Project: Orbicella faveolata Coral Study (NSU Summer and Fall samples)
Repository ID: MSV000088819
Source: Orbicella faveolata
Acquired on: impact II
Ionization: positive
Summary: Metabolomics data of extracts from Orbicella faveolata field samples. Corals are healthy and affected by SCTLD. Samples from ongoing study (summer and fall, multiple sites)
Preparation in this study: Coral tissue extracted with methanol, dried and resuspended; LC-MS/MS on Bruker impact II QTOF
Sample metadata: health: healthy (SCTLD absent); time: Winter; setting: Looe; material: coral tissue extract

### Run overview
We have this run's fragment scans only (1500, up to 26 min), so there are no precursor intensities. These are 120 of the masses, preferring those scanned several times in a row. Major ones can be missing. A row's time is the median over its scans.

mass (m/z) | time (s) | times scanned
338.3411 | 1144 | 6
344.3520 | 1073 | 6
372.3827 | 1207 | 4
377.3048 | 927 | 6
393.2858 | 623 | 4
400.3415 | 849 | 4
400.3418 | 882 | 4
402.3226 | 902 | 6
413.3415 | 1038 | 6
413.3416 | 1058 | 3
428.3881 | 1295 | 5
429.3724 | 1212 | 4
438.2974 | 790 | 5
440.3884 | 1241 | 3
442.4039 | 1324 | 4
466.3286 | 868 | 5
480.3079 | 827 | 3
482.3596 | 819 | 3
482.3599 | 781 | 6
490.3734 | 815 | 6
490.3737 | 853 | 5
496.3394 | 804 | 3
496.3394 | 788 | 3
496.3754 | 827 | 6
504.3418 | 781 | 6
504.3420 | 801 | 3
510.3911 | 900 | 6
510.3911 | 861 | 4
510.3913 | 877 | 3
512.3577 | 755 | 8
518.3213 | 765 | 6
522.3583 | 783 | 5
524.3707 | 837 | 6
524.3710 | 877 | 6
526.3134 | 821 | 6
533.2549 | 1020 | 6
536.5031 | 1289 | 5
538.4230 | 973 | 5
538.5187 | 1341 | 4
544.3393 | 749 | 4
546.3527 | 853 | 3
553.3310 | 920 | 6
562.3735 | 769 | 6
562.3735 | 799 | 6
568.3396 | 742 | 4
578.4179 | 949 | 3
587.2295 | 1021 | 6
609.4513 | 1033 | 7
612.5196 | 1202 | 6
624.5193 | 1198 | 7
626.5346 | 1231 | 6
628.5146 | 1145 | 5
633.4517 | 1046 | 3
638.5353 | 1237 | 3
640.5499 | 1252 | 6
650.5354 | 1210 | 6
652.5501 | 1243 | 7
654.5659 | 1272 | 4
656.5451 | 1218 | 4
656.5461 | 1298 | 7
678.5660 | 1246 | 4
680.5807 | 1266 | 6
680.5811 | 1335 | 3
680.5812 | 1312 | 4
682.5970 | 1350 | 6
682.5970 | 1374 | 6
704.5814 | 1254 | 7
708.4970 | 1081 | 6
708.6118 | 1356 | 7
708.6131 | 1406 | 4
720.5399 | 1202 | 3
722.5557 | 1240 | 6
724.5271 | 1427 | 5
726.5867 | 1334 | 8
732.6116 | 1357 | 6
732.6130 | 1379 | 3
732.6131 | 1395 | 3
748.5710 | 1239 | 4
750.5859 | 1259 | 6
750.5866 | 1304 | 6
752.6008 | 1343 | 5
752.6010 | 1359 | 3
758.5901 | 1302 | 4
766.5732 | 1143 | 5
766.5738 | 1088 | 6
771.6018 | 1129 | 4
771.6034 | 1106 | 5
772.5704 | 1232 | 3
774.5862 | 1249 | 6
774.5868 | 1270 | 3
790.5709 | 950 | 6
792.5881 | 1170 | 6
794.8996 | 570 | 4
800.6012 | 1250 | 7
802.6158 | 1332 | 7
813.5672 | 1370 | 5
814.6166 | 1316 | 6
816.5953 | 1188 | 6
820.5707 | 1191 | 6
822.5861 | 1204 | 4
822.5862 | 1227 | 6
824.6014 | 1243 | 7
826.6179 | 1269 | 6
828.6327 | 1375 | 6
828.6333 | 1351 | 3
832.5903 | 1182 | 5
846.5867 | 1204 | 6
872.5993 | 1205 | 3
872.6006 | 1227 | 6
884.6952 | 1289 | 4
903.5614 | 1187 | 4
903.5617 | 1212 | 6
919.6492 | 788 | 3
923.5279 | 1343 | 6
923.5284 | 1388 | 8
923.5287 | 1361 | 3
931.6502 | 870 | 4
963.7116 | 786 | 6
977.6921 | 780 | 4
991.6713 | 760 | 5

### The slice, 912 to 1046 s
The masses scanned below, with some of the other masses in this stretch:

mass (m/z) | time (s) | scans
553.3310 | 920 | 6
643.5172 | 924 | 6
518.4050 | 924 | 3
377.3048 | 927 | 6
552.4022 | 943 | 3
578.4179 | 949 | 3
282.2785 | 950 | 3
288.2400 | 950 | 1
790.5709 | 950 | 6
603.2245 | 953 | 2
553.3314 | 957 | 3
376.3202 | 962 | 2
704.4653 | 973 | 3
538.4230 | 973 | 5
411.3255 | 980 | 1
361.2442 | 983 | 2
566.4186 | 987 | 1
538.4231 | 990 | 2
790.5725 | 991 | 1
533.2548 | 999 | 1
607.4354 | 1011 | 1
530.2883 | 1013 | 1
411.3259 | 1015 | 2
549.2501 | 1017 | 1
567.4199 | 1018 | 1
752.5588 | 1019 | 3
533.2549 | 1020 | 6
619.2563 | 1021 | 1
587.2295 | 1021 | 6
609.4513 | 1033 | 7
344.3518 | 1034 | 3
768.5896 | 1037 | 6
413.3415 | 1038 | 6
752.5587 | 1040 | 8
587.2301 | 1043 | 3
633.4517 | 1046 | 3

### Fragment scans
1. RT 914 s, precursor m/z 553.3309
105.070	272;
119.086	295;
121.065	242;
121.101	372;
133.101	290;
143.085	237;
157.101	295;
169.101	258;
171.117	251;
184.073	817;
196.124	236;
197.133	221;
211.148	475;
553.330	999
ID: Formula candidates: C37H45O4+, score 0.84. Assuming C37H45O4+: fragments: 211.148 C16H19+, 197.133 C15H17+, 171.117 C13H15+, 169.101 C13H13+, 157.101 C12H13+, 143.085 C11H11+, 133.101 C10H13+, 121.101 C9H13+, 121.065 C8H9O+, 119.086 C9H11+, 105.070 C8H9+. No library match.

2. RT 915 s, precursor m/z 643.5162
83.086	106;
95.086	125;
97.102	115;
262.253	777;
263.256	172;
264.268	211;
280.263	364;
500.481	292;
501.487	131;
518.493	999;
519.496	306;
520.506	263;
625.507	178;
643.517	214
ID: Tentatively CCCCCCCCCC=CCCC=CC(O)C(COP(=O)(O)CCN)NC(=O)CCCCCCCCCCCCCCC or a related isomer (C36H71N2O5P, [M+H]+). (p = 0.65).
Fragment ions: m/z 643.517 C36H72N2O5P+ (precursor); m/z 625.507 C36H70N2O4P+ (H2O lost); m/z 518.493 C34H64NO2+; m/z 500.481 C34H62NO+; m/z 280.263 C18H34NO+; m/z 264.268 C18H34N+; m/z 262.253 C18H32N+; m/z 97.102 C7H13+; m/z 95.086 C7H11+; m/z 83.086 C6H11+

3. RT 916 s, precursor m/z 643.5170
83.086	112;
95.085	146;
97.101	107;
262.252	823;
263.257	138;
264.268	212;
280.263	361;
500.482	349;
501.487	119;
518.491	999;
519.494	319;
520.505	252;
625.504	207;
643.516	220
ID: Ion formula probably C36H72N2O5P+. (p = 0.89).
Fragment ions: m/z 643.516 C36H72N2O5P+ (precursor); m/z 500.482 C34H62NO+; m/z 280.263 C18H34NO+; m/z 264.268 C18H34N+; m/z 262.252 C18H32N+; m/z 97.101 C7H13+; m/z 95.085 C7H11+; m/z 83.086 C6H11+

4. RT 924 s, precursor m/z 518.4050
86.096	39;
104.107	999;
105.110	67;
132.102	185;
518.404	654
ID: Tentatively LDGCC 18:0, CCCCCCCCCCCCCCCCCC(=O)OCC(O)COC(OCC[N+](C)(C)C)C(=O)[O-] or a related isomer (C28H55NO7, [M+H]+). (p = 0.61).
Fragment ions: m/z 518.404 C28H56NO7+ (precursor); m/z 132.102 C6H14NO2+; m/z 104.107 C5H14NO+

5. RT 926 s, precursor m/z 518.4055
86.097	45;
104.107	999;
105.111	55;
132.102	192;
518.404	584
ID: Tentatively LDGCC 18:0, CCCCCCCCCCCCCCCCCC(=O)OCC(O)COC(OCC[N+](C)(C)C)C(=O)[O-] or a related isomer (C28H55NO7, [M+H]+). (p = 0.61).
Fragment ions: m/z 518.404 C28H56NO7+ (precursor); m/z 132.102 C6H14NO2+; m/z 104.107 C5H14NO+; m/z 86.097 C5H12N+

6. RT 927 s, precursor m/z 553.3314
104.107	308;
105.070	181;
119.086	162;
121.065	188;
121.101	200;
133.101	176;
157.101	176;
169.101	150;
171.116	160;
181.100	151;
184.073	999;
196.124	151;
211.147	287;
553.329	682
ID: Low-mass fragments fit 171.116 C13H15+, 169.101 C13H13+, 157.101 C12H13+, 133.101 C10H13+, 121.101 C9H13+, 121.065 C8H9O+, 119.086 C9H11+, 105.070 C8H9+, 104.107 C5H14NO+. No confident formula. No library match.

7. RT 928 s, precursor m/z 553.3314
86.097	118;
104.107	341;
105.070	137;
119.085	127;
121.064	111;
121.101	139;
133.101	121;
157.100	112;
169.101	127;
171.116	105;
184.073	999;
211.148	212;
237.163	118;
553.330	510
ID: Low-mass fragments fit 171.116 C13H15+, 169.101 C13H13+, 133.101 C10H13+, 121.101 C9H13+, 119.085 C9H11+, 105.070 C8H9+, 104.107 C5H14NO+, 86.097 C5H12N+. No confident formula. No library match.

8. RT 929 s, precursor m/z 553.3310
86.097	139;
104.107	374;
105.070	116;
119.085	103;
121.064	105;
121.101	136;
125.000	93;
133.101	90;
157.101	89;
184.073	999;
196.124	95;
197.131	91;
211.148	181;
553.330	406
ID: Low-mass fragments fit 157.101 C12H13+, 133.101 C10H13+, 121.101 C9H13+, 119.085 C9H11+, 105.070 C8H9+, 104.107 C5H14NO+, 86.097 C5H12N+. No confident formula. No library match.

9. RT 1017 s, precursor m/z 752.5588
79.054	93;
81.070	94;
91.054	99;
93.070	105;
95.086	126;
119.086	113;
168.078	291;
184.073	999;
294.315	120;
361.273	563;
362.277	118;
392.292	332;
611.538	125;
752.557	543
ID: Ion formula C43H79NO7P+; adduct and structure open. (p = 1.00). Class: Glycerophospholipids.
Fragment ions: m/z 752.557 C43H79NO7P+ (precursor); m/z 611.538 C41H71O3+; m/z 392.292 C20H43NO4P+; m/z 361.273 C23H37O3+; m/z 294.315 C20H40N+; m/z 168.078 C5H15NO3P+; m/z 119.086 C9H11+; m/z 95.086 C7H11+; m/z 93.070 C7H9+; m/z 91.054 C7H7+; m/z 81.070 C6H9+; m/z 79.054 C6H7+

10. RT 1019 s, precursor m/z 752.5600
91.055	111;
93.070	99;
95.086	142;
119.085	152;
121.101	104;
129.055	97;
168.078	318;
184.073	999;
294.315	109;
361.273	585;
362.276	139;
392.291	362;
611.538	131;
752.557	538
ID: Ion formula C43H79NO7P+; adduct and structure open. (p = 1.00). Class: Glycerophospholipids.
Fragment ions: m/z 752.557 C43H79NO7P+ (precursor); m/z 611.538 C41H71O3+; m/z 392.291 C20H43NO4P+; m/z 361.273 C23H37O3+; m/z 294.315 C20H40N+; m/z 168.078 C5H15NO3P+; m/z 129.055 C6H9O3+; m/z 121.101 C9H13+; m/z 119.085 C9H11+; m/z 95.086 C7H11+; m/z 93.070 C7H9+; m/z 91.055 C7H7+

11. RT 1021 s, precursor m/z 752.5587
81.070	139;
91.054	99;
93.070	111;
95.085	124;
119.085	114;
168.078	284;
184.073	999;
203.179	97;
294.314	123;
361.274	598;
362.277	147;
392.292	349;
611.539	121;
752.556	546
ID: Ion formula C43H79NO7P+; adduct and structure open. (p = 1.00). Class: Glycerophospholipids.
Fragment ions: m/z 752.556 C43H79NO7P+ (precursor); m/z 611.539 C41H71O3+; m/z 392.292 C20H43NO4P+; m/z 361.274 C23H37O3+; m/z 203.179 C15H23+; m/z 168.078 C5H15NO3P+; m/z 119.085 C9H11+; m/z 95.085 C7H11+; m/z 93.070 C7H9+; m/z 91.054 C7H7+; m/z 81.070 C6H9+

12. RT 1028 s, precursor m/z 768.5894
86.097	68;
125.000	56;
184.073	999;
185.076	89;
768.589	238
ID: Lipid: PC O-36:4 (C44H82NO7P, [M+H]+).
Fragment ions: m/z 768.589 C44H83NO7P+ (precursor); m/z 125.000 C2H6O4P+; m/z 86.097 C5H12N+

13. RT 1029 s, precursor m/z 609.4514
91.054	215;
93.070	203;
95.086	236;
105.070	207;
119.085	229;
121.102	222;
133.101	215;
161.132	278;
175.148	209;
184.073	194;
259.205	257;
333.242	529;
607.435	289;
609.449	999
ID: Level 4: C39H60O5 | [M+H]+.
Fragment ions: m/z 609.449 C39H61O5+ (precursor); m/z 333.242 C21H33O3+; m/z 259.205 C18H27O+; m/z 175.148 C13H19+; m/z 161.132 C12H17+; m/z 133.101 C10H13+; m/z 121.102 C9H13+; m/z 119.085 C9H11+; m/z 105.070 C8H9+; m/z 95.086 C7H11+; m/z 93.070 C7H9+; m/z 91.054 C7H7+

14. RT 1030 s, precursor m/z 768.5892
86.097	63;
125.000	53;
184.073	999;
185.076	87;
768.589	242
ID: Level 3: PC O-36:4 | C44H82NO7P | [M+H]+.
Fragment ions: m/z 768.589 C44H83NO7P+ (precursor); m/z 125.000 C2H6O4P+; m/z 86.097 C5H12N+

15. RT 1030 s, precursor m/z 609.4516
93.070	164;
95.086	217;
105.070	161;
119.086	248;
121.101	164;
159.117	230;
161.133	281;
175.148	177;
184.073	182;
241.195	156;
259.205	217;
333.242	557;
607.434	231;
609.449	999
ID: Formula only (level 4): C39H60O5, [M+H]+.
Fragment ions: m/z 609.449 C39H61O5+ (precursor); m/z 333.242 C21H33O3+; m/z 259.205 C18H27O+; m/z 241.195 C18H25+; m/z 175.148 C13H19+; m/z 161.133 C12H17+; m/z 159.117 C12H15+; m/z 121.101 C9H13+; m/z 119.086 C9H11+; m/z 105.070 C8H9+; m/z 95.086 C7H11+; m/z 93.070 C7H9+

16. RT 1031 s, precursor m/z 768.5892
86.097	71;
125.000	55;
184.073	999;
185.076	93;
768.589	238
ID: Lipid: PC O-36:4 (C44H82NO7P, [M+H]+).
Fragment ions: m/z 768.589 C44H83NO7P+ (precursor); m/z 125.000 C2H6O4P+; m/z 86.097 C5H12N+

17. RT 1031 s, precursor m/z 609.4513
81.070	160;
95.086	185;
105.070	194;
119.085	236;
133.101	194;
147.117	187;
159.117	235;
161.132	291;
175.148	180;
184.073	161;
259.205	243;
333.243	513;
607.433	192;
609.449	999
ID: Formula only (level 4): C39H60O5, [M+H]+.
Fragment ions: m/z 609.449 C39H61O5+ (precursor); m/z 333.243 C21H33O3+; m/z 259.205 C18H27O+; m/z 175.148 C13H19+; m/z 161.132 C12H17+; m/z 159.117 C12H15+; m/z 147.117 C11H15+; m/z 133.101 C10H13+; m/z 119.085 C9H11+; m/z 105.070 C8H9+; m/z 95.086 C7H11+; m/z 81.070 C6H9+

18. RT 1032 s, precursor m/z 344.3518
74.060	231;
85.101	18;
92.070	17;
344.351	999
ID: C21H46NO2+; most likely C21H45NO2 as [M+H]+. No structure assigned. (p = 0.99).
Candidates for C21H45NO2 [M+H]+, with the chance of each: 11% 1-amino-3-octadecoxypropan-2-ol, CCCCCCCCCCCCCCCCCCOCC(O)CN; 4% 2-amino-3-octadecoxypropan-1-ol, CCCCCCCCCCCCCCCCCCOCC(N)CO; 85% something else
Fragment ions: m/z 344.351 C21H46NO2+ (precursor); m/z 92.070 C3H10NO2+; m/z 85.101 C6H13+; m/z 74.060 C3H8NO+

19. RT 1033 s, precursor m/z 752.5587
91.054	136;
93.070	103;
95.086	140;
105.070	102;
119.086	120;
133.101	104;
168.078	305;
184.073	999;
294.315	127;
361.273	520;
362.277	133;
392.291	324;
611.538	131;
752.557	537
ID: Ion formula C43H79NO7P+; adduct and structure open. (p = 1.00). Class: Glycerophospholipids.
Fragment ions: m/z 752.557 C43H79NO7P+ (precursor); m/z 611.538 C41H71O3+; m/z 392.291 C20H43NO4P+; m/z 361.273 C23H37O3+; m/z 294.315 C20H40N+; m/z 168.078 C5H15NO3P+; m/z 133.101 C10H13+; m/z 119.086 C9H11+; m/z 105.070 C8H9+; m/z 95.086 C7H11+; m/z 93.070 C7H9+; m/z 91.054 C7H7+

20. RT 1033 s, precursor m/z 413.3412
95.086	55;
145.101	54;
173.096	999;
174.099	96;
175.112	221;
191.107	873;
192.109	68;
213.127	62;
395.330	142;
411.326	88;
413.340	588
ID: C28H45O2+; most likely C28H44O2 as [M+H]+. No structure assigned. (p = 0.99). Class: Steroids and steroid derivatives.
Candidates for C28H44O2 [M+H]+, with the chance of each: 20% CC(C)C(C)CCC(C)C1CCC2C3=C(CCC21C)C1(C)CCC(O)CC1=CC3=O (in silico); 80% something else
Fragment ions: m/z 413.340 C28H45O2+ (precursor); m/z 395.330 C28H43O+ (H2O lost); m/z 213.127 C15H17O+; m/z 191.107 C12H15O2+; m/z 175.112 C12H15O+; m/z 173.096 C12H13O+; m/z 145.101 C11H13+; m/z 95.086 C7H11+

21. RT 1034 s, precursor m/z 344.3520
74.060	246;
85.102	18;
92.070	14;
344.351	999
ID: C21H46NO2+; most likely C21H45NO2 as [M+H]+. No structure assigned. (p = 0.99).
Candidates for C21H45NO2 [M+H]+, with the chance of each: 11% 1-amino-3-octadecoxypropan-2-ol, CCCCCCCCCCCCCCCCCCOCC(O)CN; 4% 2-amino-3-octadecoxypropan-1-ol, CCCCCCCCCCCCCCCCCCOCC(N)CO; 85% something else
Fragment ions: m/z 344.351 C21H46NO2+ (precursor); m/z 92.070 C3H10NO2+; m/z 85.102 C6H13+; m/z 74.060 C3H8NO+

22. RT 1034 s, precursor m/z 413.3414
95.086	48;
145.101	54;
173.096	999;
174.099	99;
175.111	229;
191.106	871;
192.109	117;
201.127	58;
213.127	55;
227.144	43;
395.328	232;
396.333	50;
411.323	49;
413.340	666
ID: C28H45O2+; most likely C28H44O2 as [M+H]+. No structure assigned. (p = 0.99). Class: Steroids and steroid derivatives.
Candidates for C28H44O2 [M+H]+, with the chance of each: 20% CC(C)C(C)CCC(C)C1CCC2C3=C(CCC21C)C1(C)CCC(O)CC1=CC3=O (in silico); 80% something else
Fragment ions: m/z 413.340 C28H45O2+ (precursor); m/z 227.144 C16H19O+; m/z 213.127 C15H17O+; m/z 201.127 C14H17O+; m/z 191.106 C12H15O2+; m/z 175.111 C12H15O+; m/z 173.096 C12H13O+; m/z 145.101 C11H13+; m/z 95.086 C7H11+

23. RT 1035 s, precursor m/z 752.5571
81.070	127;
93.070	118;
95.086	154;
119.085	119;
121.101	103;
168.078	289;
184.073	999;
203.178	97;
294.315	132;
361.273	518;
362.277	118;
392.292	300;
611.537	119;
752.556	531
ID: Ion formula C43H79NO7P+; adduct and structure open. (p = 1.00). Class: Glycerophospholipids.
Fragment ions: m/z 752.556 C43H79NO7P+ (precursor); m/z 611.537 C41H71O3+; m/z 392.292 C20H43NO4P+; m/z 361.273 C23H37O3+; m/z 294.315 C20H40N+; m/z 168.078 C5H15NO3P+; m/z 121.101 C9H13+; m/z 119.085 C9H11+; m/z 95.086 C7H11+; m/z 93.070 C7H9+; m/z 81.070 C6H9+

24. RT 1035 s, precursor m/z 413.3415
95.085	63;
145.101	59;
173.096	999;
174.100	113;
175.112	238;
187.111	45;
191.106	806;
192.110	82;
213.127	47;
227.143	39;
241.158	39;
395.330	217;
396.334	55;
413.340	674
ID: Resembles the [M+H-H2O]+ spectrum of Ergosterol peroxide (CC(C)C(C)C=CC(C)C1CCC2C1(C)CCC1C23C=CC2(CC(O)CCC12C)OO3, m/z 411.3258); the precursor differs by +H2. 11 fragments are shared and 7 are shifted. That gives C28H45O2+. Suggests two more hydrogens (a reduced form). Treat the relationship as a lead only.
Fragment ions: m/z 413.340 C28H45O2+ (precursor); m/z 395.330 C28H43O+ (H2O lost); m/z 241.158 C17H21O+; m/z 227.143 C16H19O+; m/z 213.127 C15H17O+; m/z 191.106 C12H15O2+; m/z 187.111 C13H15O+; m/z 175.112 C12H15O+; m/z 173.096 C12H13O+; m/z 145.101 C11H13+; m/z 95.085 C7H11+

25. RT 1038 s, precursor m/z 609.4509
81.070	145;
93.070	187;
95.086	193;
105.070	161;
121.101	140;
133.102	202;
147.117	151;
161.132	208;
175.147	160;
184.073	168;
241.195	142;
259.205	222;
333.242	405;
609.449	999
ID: Level 4: C39H60O5 | [M+H]+.
Fragment ions: m/z 609.449 C39H61O5+ (precursor); m/z 333.242 C21H33O3+; m/z 259.205 C18H27O+; m/z 241.195 C18H25+; m/z 175.147 C13H19+; m/z 161.132 C12H17+; m/z 147.117 C11H15+; m/z 133.102 C10H13+; m/z 121.101 C9H13+; m/z 105.070 C8H9+; m/z 95.086 C7H11+; m/z 93.070 C7H9+; m/z 81.070 C6H9+

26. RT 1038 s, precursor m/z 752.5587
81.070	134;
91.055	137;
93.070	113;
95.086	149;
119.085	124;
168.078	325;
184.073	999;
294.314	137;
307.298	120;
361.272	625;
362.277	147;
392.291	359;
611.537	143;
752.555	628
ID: Ion formula C43H79NO7P+; adduct and structure open. (p = 1.00). Class: Glycerophospholipids.
Fragment ions: m/z 752.555 C43H79NO7P+ (precursor); m/z 611.537 C41H71O3+; m/z 392.291 C20H43NO4P+; m/z 361.272 C23H37O3+; m/z 307.298 C21H39O+; m/z 168.078 C5H15NO3P+; m/z 119.085 C9H11+; m/z 95.086 C7H11+; m/z 93.070 C7H9+; m/z 91.055 C7H7+; m/z 81.070 C6H9+

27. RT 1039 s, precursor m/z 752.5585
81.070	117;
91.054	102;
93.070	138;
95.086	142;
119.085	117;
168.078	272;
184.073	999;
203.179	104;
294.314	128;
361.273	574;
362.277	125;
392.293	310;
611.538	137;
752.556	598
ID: Ion formula C43H79NO7P+; adduct and structure open. (p = 1.00). Class: Glycerophospholipids.
Fragment ions: m/z 752.556 C43H79NO7P+ (precursor); m/z 611.538 C41H71O3+; m/z 392.293 C20H43NO4P+; m/z 361.273 C23H37O3+; m/z 203.179 C15H23+; m/z 168.078 C5H15NO3P+; m/z 119.085 C9H11+; m/z 95.086 C7H11+; m/z 93.070 C7H9+; m/z 91.054 C7H7+; m/z 81.070 C6H9+

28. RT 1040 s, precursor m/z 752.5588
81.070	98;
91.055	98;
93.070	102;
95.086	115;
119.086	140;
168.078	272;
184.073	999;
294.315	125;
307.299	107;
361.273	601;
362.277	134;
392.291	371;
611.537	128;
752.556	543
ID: Ion formula C43H79NO7P+; adduct and structure open. (p = 1.00). Class: Glycerophospholipids.
Fragment ions: m/z 752.556 C43H79NO7P+ (precursor); m/z 611.537 C41H71O3+; m/z 392.291 C20H43NO4P+; m/z 361.273 C23H37O3+; m/z 307.299 C21H39O+; m/z 294.315 C20H40N+; m/z 168.078 C5H15NO3P+; m/z 119.086 C9H11+; m/z 95.086 C7H11+; m/z 93.070 C7H9+; m/z 91.055 C7H7+; m/z 81.070 C6H9+

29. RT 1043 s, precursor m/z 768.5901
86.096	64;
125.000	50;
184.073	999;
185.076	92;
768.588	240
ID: Level 3: PC O-36:4 | C44H82NO7P | [M+H]+. Only the total of carbons and double bonds is known.
Fragment ions: m/z 768.588 C44H83NO7P+ (precursor); m/z 125.000 C2H6O4P+; m/z 86.096 C5H12N+

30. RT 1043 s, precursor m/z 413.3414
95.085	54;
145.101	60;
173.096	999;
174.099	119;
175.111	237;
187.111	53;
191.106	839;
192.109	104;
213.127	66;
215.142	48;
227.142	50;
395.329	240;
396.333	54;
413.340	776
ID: C28H45O2+; most likely C28H44O2 as [M+H]+. No structure assigned. (p = 0.99). Class: Steroids and steroid derivatives.
Candidates for C28H44O2 [M+H]+, with the chance of each: 20% CC(C)C(C)CCC(C)C1CCC2C3=C(CCC21C)C1(C)CCC(O)CC1=CC3=O (in silico); 80% something else
Fragment ions: m/z 413.340 C28H45O2+ (precursor); m/z 395.329 C28H43O+ (H2O lost); m/z 213.127 C15H17O+; m/z 191.106 C12H15O2+; m/z 187.111 C13H15O+; m/z 175.111 C12H15O+; m/z 173.096 C12H13O+; m/z 145.101 C11H13+; m/z 95.085 C7H11+

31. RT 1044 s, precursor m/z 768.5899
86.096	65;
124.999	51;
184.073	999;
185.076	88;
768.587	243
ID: [M+H]+ of PC O-36:4, C44H82NO7P (rule-based lipid annotation).
Fragment ions: m/z 768.587 C44H83NO7P+ (precursor); m/z 124.999 C2H6O4P+; m/z 86.096 C5H12N+

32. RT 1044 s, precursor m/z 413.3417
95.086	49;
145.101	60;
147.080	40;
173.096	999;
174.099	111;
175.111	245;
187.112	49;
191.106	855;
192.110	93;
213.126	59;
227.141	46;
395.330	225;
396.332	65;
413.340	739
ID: C28H45O2+; most likely C28H44O2 as [M+H]+. No structure assigned. (p = 0.99). Class: Steroids and steroid derivatives.
Candidates for C28H44O2 [M+H]+, with the chance of each: 20% CC(C)C(C)CCC(C)C1CCC2C3=C(CCC21C)C1(C)CCC(O)CC1=CC3=O (in silico); 80% something else
Fragment ions: m/z 413.340 C28H45O2+ (precursor); m/z 395.330 C28H43O+ (H2O lost); m/z 191.106 C12H15O2+; m/z 187.112 C13H15O+; m/z 175.111 C12H15O+; m/z 173.096 C12H13O+; m/z 145.101 C11H13+; m/z 95.086 C7H11+

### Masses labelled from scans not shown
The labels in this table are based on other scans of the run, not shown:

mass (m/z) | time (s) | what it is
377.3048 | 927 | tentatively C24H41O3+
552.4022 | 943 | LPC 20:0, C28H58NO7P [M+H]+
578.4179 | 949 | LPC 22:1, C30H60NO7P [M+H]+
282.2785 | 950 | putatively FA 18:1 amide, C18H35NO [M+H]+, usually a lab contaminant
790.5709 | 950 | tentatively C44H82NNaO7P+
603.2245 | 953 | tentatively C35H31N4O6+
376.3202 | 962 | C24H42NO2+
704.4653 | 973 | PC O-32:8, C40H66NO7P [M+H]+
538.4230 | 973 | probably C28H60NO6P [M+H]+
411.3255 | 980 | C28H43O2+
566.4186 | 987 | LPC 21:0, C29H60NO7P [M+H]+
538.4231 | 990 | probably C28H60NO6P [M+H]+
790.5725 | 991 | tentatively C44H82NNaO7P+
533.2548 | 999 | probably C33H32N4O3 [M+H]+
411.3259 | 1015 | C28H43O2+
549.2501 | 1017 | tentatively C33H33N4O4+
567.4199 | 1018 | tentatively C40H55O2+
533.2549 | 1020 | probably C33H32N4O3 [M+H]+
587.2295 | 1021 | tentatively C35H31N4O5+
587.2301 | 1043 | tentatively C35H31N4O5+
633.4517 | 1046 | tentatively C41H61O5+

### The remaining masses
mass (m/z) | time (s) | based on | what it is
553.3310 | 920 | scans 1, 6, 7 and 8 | unassigned
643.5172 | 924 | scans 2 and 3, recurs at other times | tentatively CCCCCCCCCC=CCCC=CC(O)C(COP(=O)(O)CCN)NC(=O)CCCCCCCCCCCCCCC or an isomer, C36H71N2O5P [M+H]+ (perhaps background, or a peak's tail)
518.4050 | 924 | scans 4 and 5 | tentatively LDGCC 18:0 or an isomer, C28H55NO7 [M+H]+
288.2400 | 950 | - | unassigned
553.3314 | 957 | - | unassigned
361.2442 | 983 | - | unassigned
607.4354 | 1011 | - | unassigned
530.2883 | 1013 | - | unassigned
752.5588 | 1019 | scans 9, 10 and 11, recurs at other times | C43H79NO7P+ (perhaps background, or a peak's tail)
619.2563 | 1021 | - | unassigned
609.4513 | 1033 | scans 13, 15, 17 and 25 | probably C39H60O5 [M+H]+
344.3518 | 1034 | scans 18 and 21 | probably C21H45NO2 [M+H]+
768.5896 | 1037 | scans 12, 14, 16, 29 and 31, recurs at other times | PC O-36:4, C44H82NO7P [M+H]+ (perhaps background, or a peak's tail)
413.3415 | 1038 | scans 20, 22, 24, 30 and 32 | probably C28H44O2 [M+H]+
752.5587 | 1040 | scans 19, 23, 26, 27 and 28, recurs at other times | C43H79NO7P+ (perhaps background, or a peak's tail)